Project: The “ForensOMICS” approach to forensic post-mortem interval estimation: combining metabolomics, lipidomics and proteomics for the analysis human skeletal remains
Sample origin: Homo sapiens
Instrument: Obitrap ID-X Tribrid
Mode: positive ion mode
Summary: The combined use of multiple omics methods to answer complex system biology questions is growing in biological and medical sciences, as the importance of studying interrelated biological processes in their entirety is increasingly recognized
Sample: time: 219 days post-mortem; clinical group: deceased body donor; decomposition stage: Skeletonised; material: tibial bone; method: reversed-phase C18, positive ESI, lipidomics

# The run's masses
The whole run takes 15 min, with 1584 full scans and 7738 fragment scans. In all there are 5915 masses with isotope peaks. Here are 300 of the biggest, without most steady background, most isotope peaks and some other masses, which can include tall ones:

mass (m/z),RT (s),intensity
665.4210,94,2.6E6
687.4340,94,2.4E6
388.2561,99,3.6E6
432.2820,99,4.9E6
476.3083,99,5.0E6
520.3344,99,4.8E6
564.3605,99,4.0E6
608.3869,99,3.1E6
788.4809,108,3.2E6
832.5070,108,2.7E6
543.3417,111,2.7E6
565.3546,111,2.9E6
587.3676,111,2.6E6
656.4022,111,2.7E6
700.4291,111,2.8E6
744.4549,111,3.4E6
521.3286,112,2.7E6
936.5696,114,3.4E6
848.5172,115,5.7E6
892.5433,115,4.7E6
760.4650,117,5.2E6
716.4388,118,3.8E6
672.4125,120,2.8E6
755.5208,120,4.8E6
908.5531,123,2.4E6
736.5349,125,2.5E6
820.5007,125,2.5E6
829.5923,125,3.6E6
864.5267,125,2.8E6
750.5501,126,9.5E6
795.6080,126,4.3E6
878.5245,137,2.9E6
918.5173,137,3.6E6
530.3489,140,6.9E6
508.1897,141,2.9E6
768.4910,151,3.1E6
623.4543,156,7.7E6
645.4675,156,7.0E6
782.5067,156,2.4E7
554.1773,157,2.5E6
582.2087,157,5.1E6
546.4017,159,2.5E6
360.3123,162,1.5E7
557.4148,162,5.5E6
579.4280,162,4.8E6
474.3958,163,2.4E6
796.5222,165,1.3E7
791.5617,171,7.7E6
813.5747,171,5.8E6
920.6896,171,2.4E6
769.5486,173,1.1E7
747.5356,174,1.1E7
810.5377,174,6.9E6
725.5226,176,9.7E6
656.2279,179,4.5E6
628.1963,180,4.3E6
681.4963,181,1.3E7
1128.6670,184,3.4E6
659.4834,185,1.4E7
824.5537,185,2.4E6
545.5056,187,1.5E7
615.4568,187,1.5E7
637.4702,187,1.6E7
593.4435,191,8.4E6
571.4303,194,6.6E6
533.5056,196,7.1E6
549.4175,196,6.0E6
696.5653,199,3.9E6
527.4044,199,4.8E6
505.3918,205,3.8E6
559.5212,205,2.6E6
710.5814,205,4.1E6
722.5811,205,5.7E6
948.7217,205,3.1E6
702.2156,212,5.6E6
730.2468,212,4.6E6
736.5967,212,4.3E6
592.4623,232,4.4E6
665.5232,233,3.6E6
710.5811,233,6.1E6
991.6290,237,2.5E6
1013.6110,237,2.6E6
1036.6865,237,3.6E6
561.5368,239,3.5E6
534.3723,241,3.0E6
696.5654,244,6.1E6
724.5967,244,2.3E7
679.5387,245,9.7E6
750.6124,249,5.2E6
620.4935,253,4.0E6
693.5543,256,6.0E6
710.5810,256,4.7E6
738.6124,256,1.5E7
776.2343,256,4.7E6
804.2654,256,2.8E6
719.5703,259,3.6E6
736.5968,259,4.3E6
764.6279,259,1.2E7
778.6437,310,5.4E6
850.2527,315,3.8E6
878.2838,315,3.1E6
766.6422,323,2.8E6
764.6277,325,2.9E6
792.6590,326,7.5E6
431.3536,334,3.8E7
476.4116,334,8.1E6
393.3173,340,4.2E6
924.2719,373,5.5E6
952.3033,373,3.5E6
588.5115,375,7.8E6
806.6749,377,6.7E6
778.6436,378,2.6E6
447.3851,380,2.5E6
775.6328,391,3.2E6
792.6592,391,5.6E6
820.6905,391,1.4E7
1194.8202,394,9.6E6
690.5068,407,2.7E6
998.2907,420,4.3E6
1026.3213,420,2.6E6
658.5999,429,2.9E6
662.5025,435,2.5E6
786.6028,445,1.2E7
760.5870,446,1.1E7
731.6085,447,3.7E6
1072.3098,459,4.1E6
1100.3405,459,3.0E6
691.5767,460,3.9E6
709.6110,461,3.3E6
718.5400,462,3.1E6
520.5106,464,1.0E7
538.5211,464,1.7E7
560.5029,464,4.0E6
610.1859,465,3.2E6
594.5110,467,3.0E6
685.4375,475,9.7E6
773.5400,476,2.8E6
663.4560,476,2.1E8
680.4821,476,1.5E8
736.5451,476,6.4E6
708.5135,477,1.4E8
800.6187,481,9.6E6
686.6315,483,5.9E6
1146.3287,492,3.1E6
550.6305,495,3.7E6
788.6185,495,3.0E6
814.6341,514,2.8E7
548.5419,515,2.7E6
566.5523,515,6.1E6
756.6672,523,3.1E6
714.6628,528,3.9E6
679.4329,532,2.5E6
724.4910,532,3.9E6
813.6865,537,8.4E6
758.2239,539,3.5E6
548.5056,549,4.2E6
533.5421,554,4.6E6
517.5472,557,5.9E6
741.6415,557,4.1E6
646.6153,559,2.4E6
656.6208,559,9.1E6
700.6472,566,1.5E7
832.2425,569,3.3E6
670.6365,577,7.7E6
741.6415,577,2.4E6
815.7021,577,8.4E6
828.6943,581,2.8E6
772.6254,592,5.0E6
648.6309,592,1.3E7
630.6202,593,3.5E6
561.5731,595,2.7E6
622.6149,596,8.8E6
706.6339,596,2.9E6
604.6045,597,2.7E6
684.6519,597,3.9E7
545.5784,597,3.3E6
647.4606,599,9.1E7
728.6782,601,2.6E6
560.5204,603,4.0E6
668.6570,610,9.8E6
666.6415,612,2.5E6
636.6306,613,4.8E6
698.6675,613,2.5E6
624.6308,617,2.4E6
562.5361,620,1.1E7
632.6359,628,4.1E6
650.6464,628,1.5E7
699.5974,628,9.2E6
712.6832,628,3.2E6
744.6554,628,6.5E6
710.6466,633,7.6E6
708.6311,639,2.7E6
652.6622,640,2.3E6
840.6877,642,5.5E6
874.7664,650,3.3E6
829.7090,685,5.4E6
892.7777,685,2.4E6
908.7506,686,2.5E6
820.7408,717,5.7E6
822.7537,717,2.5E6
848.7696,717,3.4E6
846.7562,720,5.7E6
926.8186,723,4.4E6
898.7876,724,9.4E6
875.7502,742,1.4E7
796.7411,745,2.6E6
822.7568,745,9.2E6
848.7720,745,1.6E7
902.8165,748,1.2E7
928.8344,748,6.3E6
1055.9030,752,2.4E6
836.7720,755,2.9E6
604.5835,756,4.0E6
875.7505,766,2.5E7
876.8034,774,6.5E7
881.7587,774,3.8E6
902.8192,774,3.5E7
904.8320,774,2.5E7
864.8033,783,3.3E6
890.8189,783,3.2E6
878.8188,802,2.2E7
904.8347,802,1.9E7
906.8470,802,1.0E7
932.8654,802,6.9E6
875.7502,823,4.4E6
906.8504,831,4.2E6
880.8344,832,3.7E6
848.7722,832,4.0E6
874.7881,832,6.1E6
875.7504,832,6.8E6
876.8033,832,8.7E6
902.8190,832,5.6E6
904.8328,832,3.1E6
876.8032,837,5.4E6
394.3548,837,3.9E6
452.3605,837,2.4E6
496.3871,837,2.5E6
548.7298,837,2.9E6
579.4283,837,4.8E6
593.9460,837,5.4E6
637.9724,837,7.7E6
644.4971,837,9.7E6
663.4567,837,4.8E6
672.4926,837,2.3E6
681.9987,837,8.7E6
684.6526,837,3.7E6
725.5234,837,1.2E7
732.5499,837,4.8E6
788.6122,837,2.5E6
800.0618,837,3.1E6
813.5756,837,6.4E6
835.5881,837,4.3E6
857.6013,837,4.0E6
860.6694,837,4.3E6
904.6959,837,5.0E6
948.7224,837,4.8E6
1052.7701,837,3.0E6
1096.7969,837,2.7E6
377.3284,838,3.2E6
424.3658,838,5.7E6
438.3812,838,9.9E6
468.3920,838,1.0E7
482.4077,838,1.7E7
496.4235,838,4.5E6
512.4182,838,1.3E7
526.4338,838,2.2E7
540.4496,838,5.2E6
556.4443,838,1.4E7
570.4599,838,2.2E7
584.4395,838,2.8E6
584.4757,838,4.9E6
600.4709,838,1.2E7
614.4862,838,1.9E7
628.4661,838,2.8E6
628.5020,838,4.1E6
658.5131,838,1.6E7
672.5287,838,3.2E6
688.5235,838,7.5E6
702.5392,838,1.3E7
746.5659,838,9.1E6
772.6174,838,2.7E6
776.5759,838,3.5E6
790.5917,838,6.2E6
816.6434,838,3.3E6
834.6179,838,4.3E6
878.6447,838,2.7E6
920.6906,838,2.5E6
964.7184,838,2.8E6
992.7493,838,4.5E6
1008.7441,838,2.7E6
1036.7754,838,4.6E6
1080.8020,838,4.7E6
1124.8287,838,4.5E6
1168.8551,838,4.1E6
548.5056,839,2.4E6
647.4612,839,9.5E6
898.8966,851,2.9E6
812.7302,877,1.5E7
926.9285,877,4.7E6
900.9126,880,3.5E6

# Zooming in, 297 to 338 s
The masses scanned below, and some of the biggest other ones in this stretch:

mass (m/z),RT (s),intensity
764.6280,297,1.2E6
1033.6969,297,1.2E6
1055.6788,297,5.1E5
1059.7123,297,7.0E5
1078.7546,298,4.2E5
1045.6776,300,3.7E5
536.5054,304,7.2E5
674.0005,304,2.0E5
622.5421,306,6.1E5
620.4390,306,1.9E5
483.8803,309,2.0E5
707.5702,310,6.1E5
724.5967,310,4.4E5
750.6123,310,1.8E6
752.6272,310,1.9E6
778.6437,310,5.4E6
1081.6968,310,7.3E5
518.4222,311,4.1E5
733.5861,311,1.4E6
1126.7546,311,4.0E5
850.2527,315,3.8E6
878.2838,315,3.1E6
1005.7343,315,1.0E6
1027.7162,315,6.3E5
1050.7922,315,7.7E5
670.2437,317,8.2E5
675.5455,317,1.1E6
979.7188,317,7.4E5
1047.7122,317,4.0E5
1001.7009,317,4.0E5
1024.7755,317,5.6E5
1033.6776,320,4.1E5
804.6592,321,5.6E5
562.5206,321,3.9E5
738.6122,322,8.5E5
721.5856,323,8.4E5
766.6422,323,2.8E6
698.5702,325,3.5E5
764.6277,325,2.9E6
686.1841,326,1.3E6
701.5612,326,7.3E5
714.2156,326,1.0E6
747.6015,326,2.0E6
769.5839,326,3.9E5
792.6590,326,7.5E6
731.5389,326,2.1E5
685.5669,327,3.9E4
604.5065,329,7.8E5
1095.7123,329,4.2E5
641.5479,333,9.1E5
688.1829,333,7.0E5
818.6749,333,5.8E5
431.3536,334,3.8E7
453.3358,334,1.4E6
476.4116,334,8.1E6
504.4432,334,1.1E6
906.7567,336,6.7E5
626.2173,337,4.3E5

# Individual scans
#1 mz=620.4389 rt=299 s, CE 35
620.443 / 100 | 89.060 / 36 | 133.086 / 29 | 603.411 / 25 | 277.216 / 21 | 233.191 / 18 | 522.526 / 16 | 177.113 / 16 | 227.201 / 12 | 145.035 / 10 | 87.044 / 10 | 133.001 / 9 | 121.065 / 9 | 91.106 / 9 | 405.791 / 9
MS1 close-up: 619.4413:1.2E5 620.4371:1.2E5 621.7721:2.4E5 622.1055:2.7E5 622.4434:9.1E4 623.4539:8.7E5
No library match. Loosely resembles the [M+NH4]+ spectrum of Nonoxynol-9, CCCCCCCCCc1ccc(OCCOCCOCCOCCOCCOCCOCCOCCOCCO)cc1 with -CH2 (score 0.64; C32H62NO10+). Formula candidates: C32H62NO10+ 0.89. The first would be C32H58O10 as [M+NH4]+. Under C32H62NO10+: fragment formulas: 603.411 C32H59O10+, 277.216 C18H29O2+, 233.191 C16H25O+, 227.201 C14H27O2+, 177.113 C8H17O4+, 121.065 C8H9O+, 89.060 C4H9O2+, 87.044 C4H7O2+. Precursor loses NH3 to 603.411.

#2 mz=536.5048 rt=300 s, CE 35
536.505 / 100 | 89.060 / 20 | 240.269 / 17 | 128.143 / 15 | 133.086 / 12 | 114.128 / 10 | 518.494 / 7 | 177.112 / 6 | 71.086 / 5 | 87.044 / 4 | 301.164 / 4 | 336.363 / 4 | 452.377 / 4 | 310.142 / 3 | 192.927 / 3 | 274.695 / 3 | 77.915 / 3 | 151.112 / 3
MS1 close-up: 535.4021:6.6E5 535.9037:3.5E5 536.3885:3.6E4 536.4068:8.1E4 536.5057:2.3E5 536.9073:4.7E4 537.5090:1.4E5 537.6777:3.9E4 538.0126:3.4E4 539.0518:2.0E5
Ion formula probably C34H66NO3+. This spectrum alone may not be enough to confirm it. Confidence 0.83. The spectrum may be mixed.
Fragment ions:
- 71.086 = C5H11+
- 87.044 = C4H7O2+
- 114.128 = C7H16N+
- 128.143 = C8H18N+
- 151.112 = C10H15O+
- 240.269 = C16H34N+
- 336.363 = C23H46N+
- 518.494 = C34H64NO2+ (H2O lost)
- 536.505 = precursor

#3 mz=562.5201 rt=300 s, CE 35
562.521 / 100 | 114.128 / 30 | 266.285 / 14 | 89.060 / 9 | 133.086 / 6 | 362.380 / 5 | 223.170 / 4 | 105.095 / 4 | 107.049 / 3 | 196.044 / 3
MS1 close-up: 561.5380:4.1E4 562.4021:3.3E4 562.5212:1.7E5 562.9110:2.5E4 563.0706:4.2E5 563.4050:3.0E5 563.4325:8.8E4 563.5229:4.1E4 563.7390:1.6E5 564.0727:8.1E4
Ion formula probably C36H68NO3+. Confidence 0.65. The spectrum may be mixed.
Fragment ions:
- 107.049 = C7H7O+
- 114.128 = C7H16N+
- 223.170 = C14H23O2+
- 266.285 = C18H36N+
- 362.380 = C25H48N+
- 562.521 = precursor

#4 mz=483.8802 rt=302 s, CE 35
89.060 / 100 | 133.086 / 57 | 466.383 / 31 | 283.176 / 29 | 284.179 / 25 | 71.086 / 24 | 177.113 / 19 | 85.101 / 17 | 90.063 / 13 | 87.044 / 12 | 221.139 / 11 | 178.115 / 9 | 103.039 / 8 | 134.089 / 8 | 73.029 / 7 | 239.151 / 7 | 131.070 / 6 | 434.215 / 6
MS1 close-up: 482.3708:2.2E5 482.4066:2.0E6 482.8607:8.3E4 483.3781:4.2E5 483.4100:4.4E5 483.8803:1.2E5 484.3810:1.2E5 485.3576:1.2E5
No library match. Formula: undetermined. Fragments with one fitting formula: 131.070 C6H11O3+, 103.039 C4H7O3+, 89.060 C4H9O2+, 87.044 C4H7O2+, 85.101 C6H13+, 73.029 C3H5O2+, 71.086 C5H11+. The spectrum may be mixed.

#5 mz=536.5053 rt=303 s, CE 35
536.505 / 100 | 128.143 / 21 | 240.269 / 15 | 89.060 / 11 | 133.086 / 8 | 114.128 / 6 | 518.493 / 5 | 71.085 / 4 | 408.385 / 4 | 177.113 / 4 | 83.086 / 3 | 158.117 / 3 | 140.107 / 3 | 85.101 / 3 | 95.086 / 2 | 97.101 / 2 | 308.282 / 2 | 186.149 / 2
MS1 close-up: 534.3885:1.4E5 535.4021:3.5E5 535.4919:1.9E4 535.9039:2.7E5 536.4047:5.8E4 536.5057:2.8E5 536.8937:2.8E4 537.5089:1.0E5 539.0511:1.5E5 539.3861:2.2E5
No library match. Formula: undetermined. Fragments with one fitting formula: 158.117 C8H16NO2+, 140.107 C8H14NO+, 128.143 C8H18N+, 114.128 C7H16N+, 97.101 C7H13+, 95.086 C7H11+, 89.060 C4H9O2+, 85.101 C6H13+, 83.086 C6H11+, 71.085 C5H11+. The spectrum may be mixed.

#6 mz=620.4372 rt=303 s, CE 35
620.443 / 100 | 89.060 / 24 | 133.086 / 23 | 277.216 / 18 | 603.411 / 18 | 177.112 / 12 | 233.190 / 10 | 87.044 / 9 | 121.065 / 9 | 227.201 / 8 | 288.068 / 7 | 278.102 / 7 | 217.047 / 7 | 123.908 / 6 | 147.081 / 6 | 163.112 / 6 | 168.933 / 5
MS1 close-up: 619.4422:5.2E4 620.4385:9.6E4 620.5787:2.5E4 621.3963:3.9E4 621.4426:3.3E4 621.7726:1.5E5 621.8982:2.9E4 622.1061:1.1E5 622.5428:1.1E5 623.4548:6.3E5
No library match. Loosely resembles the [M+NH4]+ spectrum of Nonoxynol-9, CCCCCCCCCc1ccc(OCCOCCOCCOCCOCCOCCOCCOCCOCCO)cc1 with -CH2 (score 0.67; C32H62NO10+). Formula: undetermined. Precursor loses NH3 to 603.411. Fragments with one fitting formula: 163.112 C11H15O+, 121.065 C8H9O+, 89.060 C4H9O2+, 87.044 C4H7O2+.

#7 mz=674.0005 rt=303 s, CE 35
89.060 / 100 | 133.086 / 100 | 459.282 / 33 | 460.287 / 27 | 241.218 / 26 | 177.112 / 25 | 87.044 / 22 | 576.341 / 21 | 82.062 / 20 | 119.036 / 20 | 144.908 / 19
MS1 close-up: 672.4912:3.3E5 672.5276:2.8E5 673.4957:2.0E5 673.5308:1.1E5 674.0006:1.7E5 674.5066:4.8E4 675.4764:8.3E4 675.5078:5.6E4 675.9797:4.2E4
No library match. Formula: undetermined. Fragments with one fitting formula: 119.036 C5H3N4+, 89.060 C4H9O2+, 87.044 C4H7O2+. The spectrum may be mixed.

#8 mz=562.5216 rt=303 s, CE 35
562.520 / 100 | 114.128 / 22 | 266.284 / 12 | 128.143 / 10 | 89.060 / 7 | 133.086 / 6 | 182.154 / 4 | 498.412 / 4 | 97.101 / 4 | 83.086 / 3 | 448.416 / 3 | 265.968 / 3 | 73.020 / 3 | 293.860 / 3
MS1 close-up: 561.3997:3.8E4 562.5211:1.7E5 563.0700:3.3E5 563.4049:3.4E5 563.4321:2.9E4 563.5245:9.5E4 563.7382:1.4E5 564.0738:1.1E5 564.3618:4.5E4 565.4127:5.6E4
Ion formula C36H68NO3+; adduct and structure open. This scan alone may not settle the call. Confidence 0.91. The spectrum may be mixed.
Fragment ions:
- 83.086 = C6H11+
- 97.101 = C7H13+
- 114.128 = C7H16N+
- 128.143 = C8H18N+
- 182.154 = C11H20NO+
- 266.284 = C18H36N+
- 448.416 = C29H54NO2+
- 562.520 = precursor

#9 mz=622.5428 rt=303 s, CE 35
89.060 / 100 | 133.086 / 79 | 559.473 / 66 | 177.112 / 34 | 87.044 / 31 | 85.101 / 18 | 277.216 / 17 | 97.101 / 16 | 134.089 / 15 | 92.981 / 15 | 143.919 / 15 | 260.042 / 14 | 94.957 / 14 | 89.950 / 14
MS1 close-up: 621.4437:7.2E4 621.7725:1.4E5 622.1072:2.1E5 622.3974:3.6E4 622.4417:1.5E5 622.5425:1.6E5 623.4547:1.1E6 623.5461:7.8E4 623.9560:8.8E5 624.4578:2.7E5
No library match. Formula: undetermined. Fragments with one fitting formula: 97.101 C7H13+, 89.060 C4H9O2+, 87.044 C4H7O2+, 85.101 C6H13+. The spectrum may be mixed.

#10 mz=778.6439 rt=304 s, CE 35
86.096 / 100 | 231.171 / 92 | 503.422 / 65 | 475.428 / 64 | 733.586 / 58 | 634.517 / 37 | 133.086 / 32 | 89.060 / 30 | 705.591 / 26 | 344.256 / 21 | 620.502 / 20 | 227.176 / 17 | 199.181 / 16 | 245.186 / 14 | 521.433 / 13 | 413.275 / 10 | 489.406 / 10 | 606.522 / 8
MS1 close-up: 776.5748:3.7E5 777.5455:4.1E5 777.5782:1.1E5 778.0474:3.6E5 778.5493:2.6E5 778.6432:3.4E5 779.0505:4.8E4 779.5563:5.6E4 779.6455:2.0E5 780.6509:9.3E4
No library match. Formula: undetermined. Precursor loses C2H7N to 733.586. Fragments with one fitting formula: 89.060 C4H9O2+, 86.096 C5H12N+. The spectrum may be mixed.

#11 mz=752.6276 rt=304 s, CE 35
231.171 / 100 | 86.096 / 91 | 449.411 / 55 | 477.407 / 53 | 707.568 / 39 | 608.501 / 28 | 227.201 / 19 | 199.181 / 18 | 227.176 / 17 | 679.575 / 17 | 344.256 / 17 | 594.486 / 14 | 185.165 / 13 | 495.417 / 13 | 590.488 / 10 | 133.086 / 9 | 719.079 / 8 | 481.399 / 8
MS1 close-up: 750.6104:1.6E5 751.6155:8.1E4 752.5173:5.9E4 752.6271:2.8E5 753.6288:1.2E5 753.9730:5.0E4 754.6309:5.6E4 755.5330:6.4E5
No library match. Formula: undetermined. Precursor loses C2H7N to 707.568. Fragments with one fitting formula: 86.096 C5H12N+.

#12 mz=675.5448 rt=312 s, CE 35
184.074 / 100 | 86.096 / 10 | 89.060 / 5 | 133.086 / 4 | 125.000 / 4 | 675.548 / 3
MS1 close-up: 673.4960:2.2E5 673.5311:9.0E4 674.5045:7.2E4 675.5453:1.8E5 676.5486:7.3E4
SM 32:1;O2, C37H75N2O6P, [M+H]+; sphingomyelin by its class-specific fragments.
Fragment ions:
- 86.096 = C5H12N+
- 184.074 = C5H15NO4P+
- 675.548 = precursor

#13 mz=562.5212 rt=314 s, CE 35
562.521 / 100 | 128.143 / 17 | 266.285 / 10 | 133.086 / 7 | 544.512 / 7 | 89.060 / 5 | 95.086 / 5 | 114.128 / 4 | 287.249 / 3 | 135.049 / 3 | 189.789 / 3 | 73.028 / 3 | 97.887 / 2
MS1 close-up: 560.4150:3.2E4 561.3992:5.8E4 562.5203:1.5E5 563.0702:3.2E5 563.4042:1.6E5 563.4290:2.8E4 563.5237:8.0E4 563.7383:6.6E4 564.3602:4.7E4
Ion formula C36H68NO3+; adduct and structure open. Confidence 0.93.
Fragment ions:
- 73.028 = C3H5O2+
- 95.086 = C7H11+
- 114.128 = C7H16N+
- 128.143 = C8H18N+
- 266.285 = C18H36N+
- 562.521 = precursor

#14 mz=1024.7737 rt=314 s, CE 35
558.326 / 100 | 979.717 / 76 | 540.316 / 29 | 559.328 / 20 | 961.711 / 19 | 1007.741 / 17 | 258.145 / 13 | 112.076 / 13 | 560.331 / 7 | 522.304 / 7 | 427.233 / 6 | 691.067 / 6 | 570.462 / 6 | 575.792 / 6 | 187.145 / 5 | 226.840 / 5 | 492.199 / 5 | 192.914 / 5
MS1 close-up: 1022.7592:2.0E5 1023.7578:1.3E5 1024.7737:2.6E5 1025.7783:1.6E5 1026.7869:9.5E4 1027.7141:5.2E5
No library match. Formula: undetermined. Precursor loses C2H7N to 979.717. Fragments with one fitting formula: 112.076 C6H10NO+.

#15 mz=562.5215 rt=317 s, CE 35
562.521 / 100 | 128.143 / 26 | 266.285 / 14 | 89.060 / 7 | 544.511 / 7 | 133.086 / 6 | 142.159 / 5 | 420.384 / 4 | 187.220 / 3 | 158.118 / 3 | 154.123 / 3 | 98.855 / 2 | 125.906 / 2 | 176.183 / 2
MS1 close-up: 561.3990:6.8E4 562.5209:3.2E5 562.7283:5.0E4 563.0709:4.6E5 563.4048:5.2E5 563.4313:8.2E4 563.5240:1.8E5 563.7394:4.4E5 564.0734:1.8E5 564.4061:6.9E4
Ion formula C36H68NO3+; adduct and structure open. Confidence 0.93.
Fragment ions:
- 128.143 = C8H18N+
- 142.159 = C9H20N+
- 154.123 = C9H16NO+
- 158.118 = C8H16NO2+
- 266.285 = C18H36N+
- 420.384 = C27H50NO2+
- 544.511 = C36H66NO2+ (H2O lost)
- 562.521 = precursor

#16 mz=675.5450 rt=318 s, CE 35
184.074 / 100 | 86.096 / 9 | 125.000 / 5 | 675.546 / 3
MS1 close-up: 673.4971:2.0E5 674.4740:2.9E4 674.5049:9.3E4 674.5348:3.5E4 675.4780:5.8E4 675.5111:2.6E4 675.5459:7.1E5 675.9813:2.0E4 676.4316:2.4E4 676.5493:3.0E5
Likely formula C37H75N2O6P ([M+H]+, ion C37H76N2O6P+). Confidence 0.96.
Fragment ions:
- 86.096 = C5H12N+
- 125.000 = C2H6O4P+
- 184.074 = C5H15NO4P+
- 675.546 = precursor

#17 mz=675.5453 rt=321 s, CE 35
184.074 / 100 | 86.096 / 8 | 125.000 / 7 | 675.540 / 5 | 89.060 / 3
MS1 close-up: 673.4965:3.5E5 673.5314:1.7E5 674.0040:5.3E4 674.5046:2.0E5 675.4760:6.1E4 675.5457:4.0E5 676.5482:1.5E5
[M+H]+ of SM 32:1;O2, C37H75N2O6P (rule-based lipid annotation). Only the total of carbons and double bonds is known.
Fragment ions:
- 86.096 = C5H12N+
- 125.000 = C2H6O4P+
- 184.074 = C5H15NO4P+
- 675.540 = precursor

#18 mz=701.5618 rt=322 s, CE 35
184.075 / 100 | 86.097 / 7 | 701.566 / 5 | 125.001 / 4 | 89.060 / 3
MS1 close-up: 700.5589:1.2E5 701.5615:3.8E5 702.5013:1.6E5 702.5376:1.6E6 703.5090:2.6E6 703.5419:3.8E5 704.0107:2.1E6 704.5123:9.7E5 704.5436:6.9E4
Lipid SM 34:2;O2 (C39H77N2O6P, [M+H]+); chains and positions are not fixed. Confidence 0.95.
Fragment ions:
- 86.097 = C5H12N+
- 184.075 = C12H10NO+
- 701.566 = precursor

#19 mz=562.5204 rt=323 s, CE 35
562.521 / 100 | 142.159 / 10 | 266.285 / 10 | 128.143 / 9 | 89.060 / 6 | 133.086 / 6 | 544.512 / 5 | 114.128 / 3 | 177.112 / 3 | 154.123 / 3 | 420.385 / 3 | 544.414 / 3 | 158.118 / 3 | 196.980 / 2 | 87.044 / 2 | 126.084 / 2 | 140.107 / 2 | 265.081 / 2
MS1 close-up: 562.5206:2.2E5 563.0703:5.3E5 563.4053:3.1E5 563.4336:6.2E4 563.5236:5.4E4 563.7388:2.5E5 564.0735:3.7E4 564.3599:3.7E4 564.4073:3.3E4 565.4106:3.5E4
Ion formula C36H68NO3+; adduct and structure open. Confidence 0.93.
Fragment ions:
- 87.044 = C4H7O2+
- 114.128 = C7H16N+
- 128.143 = C8H18N+
- 140.107 = C8H14NO+
- 142.159 = C9H20N+
- 154.123 = C9H16NO+
- 158.118 = C8H16NO2+
- 266.285 = C18H36N+
- 420.385 = C27H50NO2+
- 562.521 = precursor

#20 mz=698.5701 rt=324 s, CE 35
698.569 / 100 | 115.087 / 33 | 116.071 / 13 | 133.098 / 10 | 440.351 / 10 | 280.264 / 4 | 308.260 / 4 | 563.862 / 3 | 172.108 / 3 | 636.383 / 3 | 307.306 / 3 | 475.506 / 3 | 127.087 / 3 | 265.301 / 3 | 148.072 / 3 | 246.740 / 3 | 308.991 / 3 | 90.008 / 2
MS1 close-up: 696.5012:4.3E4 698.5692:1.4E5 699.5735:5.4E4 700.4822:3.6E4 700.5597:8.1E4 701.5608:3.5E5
Likely formula C39H75N3O7 ([M+H]+, ion C39H76N3O7+). Confidence 0.92.
Fragment ions:
- 90.008 = C4N3+
- 115.087 = C5H11N2O+
- 116.071 = C5H10NO2+
- 127.087 = C6H11N2O+
- 148.072 = C4H10N3O3+
- 172.108 = C7H14N3O2+
- 280.264 = C18H34NO+
- 308.260 = C19H34NO2+
- 698.569 = precursor
Ranked candidates for C39H75N3O7 [M+H]+:
- CC(C)CCCCCCCCCCCC(CC(=O)NCC(=O)NC(CCCN)C(=O)O)OC(=O)CC(O)CCCCCCCCCC(C)C (in silico) 0.20
- CC(C)CCCCCCCCCCCC(CC(=O)NCC(=O)NC(CCCN)C(=O)O)OC(=O)C(O)CCCCCCCCCCC(C)C 0.08
- other 0.72

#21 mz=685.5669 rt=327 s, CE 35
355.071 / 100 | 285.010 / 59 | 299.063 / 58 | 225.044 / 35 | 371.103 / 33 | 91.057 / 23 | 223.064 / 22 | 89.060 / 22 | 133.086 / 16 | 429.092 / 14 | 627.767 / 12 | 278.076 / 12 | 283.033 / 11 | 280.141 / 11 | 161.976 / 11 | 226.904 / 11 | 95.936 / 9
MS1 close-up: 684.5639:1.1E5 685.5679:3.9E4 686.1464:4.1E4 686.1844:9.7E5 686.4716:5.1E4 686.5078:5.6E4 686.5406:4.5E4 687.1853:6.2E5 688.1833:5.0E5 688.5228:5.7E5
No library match. Formula: undetermined. Fragments with one fitting formula: 89.060 C4H9O2+. The spectrum may be mixed.

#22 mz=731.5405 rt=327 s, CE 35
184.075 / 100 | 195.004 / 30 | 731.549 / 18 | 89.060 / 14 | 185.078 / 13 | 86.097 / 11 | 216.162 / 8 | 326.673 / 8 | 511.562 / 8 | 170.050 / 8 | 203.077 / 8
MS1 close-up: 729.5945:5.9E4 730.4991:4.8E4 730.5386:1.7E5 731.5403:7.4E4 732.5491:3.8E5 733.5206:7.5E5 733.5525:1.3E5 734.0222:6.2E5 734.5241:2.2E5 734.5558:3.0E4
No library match. Formula: undetermined. Fragments with one fitting formula: 89.060 C4H9O2+, 86.097 C5H12N+.

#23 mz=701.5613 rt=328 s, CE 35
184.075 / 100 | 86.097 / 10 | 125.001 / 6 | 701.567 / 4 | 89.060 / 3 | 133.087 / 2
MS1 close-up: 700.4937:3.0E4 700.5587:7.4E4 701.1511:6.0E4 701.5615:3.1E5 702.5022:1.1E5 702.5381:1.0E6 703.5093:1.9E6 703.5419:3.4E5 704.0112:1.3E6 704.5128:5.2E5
Lipid: SM 34:2;O2 (C39H77N2O6P, [M+H]+). Sum composition; the individual chains are not resolved.
Fragment ions:
- 86.097 = C5H12N+
- 125.001 = C2H6O4P+
- 184.075 = C12H10NO+
- 701.567 = precursor

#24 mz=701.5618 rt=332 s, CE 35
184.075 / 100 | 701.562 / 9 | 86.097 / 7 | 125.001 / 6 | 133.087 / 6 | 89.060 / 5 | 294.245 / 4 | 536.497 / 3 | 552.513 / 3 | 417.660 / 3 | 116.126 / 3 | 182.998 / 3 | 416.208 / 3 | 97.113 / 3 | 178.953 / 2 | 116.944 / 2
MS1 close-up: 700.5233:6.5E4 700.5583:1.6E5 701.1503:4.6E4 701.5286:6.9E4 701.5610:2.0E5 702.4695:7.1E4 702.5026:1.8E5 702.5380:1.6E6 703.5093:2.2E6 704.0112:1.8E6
Lipid SM 34:2;O2 (C39H77N2O6P, [M+H]+); chains and positions are not fixed. Confidence 0.93.
Fragment ions:
- 86.097 = C5H12N+
- 125.001 = C2H6O4P+
- 184.075 = C12H10NO+
- 701.562 = precursor

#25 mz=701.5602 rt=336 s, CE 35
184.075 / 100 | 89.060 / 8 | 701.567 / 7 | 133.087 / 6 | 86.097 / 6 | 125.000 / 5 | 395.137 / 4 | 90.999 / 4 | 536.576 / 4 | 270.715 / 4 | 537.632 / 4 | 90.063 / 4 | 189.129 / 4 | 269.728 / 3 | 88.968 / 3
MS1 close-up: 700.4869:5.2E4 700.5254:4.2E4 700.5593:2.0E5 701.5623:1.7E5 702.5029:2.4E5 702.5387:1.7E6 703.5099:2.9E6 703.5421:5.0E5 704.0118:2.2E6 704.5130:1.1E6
Lipid: SM 34:2;O2 (C39H77N2O6P, [M+H]+). Sum composition; the individual chains are not resolved.
Fragment ions:
- 86.097 = C5H12N+
- 125.000 = C2H6O4P+
- 184.075 = C12H10NO+
- 701.567 = precursor

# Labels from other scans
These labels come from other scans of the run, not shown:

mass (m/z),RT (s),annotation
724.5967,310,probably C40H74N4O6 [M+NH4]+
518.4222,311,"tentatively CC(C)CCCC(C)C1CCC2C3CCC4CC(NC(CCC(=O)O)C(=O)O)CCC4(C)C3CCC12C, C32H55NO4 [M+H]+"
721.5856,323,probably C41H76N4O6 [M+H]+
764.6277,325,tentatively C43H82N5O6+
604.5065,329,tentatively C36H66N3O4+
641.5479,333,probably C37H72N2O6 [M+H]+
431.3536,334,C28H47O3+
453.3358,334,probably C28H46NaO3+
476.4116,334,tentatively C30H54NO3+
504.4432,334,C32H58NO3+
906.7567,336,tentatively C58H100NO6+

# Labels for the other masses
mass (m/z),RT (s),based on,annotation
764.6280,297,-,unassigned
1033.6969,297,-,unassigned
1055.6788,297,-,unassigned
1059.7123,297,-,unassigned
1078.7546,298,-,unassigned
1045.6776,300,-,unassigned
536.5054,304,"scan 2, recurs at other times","tentatively C34H66NO3+ (the spectrum may be mixed) (perhaps background, or a peak's tail)"
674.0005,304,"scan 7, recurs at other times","unassigned (perhaps background, or a peak's tail)"
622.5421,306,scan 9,unassigned
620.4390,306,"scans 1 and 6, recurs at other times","unassigned (perhaps background, or a peak's tail)"
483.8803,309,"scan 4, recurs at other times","unassigned (perhaps background, or a peak's tail)"
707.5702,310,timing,probably [M+H]+ of the molecule that gives 724.5967 (C40H74N4O6)
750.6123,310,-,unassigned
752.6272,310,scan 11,unassigned
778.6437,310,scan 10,unassigned
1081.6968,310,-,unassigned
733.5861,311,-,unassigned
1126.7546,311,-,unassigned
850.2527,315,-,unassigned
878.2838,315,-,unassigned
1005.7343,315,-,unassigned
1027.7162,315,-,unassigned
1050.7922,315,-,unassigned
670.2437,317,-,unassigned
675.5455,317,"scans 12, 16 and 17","SM 32:1;O2, C37H75N2O6P [M+H]+"
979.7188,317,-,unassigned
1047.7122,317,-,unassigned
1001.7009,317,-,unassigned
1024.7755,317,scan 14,unassigned
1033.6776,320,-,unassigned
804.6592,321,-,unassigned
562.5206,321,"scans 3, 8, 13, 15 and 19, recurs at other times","tentatively C36H68NO3+ (the spectrum may be mixed) (perhaps background, or a peak's tail)"
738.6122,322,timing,probably [M+NH4]+ of the molecule that gives 721.5856 (C41H76N4O6)
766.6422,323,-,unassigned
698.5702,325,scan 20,probably C39H75N3O7 [M+H]+
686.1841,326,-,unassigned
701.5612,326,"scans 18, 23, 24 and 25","SM 34:2;O2, C39H77N2O6P [M+H]+"
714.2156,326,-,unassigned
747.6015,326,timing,probably [M+H]+ of the molecule that gives 764.6277 (tentatively C43H78N4O6)
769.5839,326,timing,probably [M+Na]+ of the molecule that gives 764.6277 (tentatively C43H78N4O6)
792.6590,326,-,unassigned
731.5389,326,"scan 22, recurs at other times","unassigned (perhaps background, or a peak's tail)"
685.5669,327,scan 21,unassigned
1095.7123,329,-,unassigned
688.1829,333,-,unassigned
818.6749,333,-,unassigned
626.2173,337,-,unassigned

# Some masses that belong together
- At 310 s, 2 masses probably come from one molecule, C40H74N4O6: 724.5967 [M+NH4]+ and 707.5702 [M+H]+.
- At 323 s, 2 masses probably come from one molecule, C41H76N4O6: 721.5856 [M+H]+ and 738.6122 [M+NH4]+.
- At 325 s, 3 masses probably come from one molecule, C43H78N4O6: 764.6277 [M+NH4]+, 747.6015 [M+H]+ and 769.5839 [M+Na]+.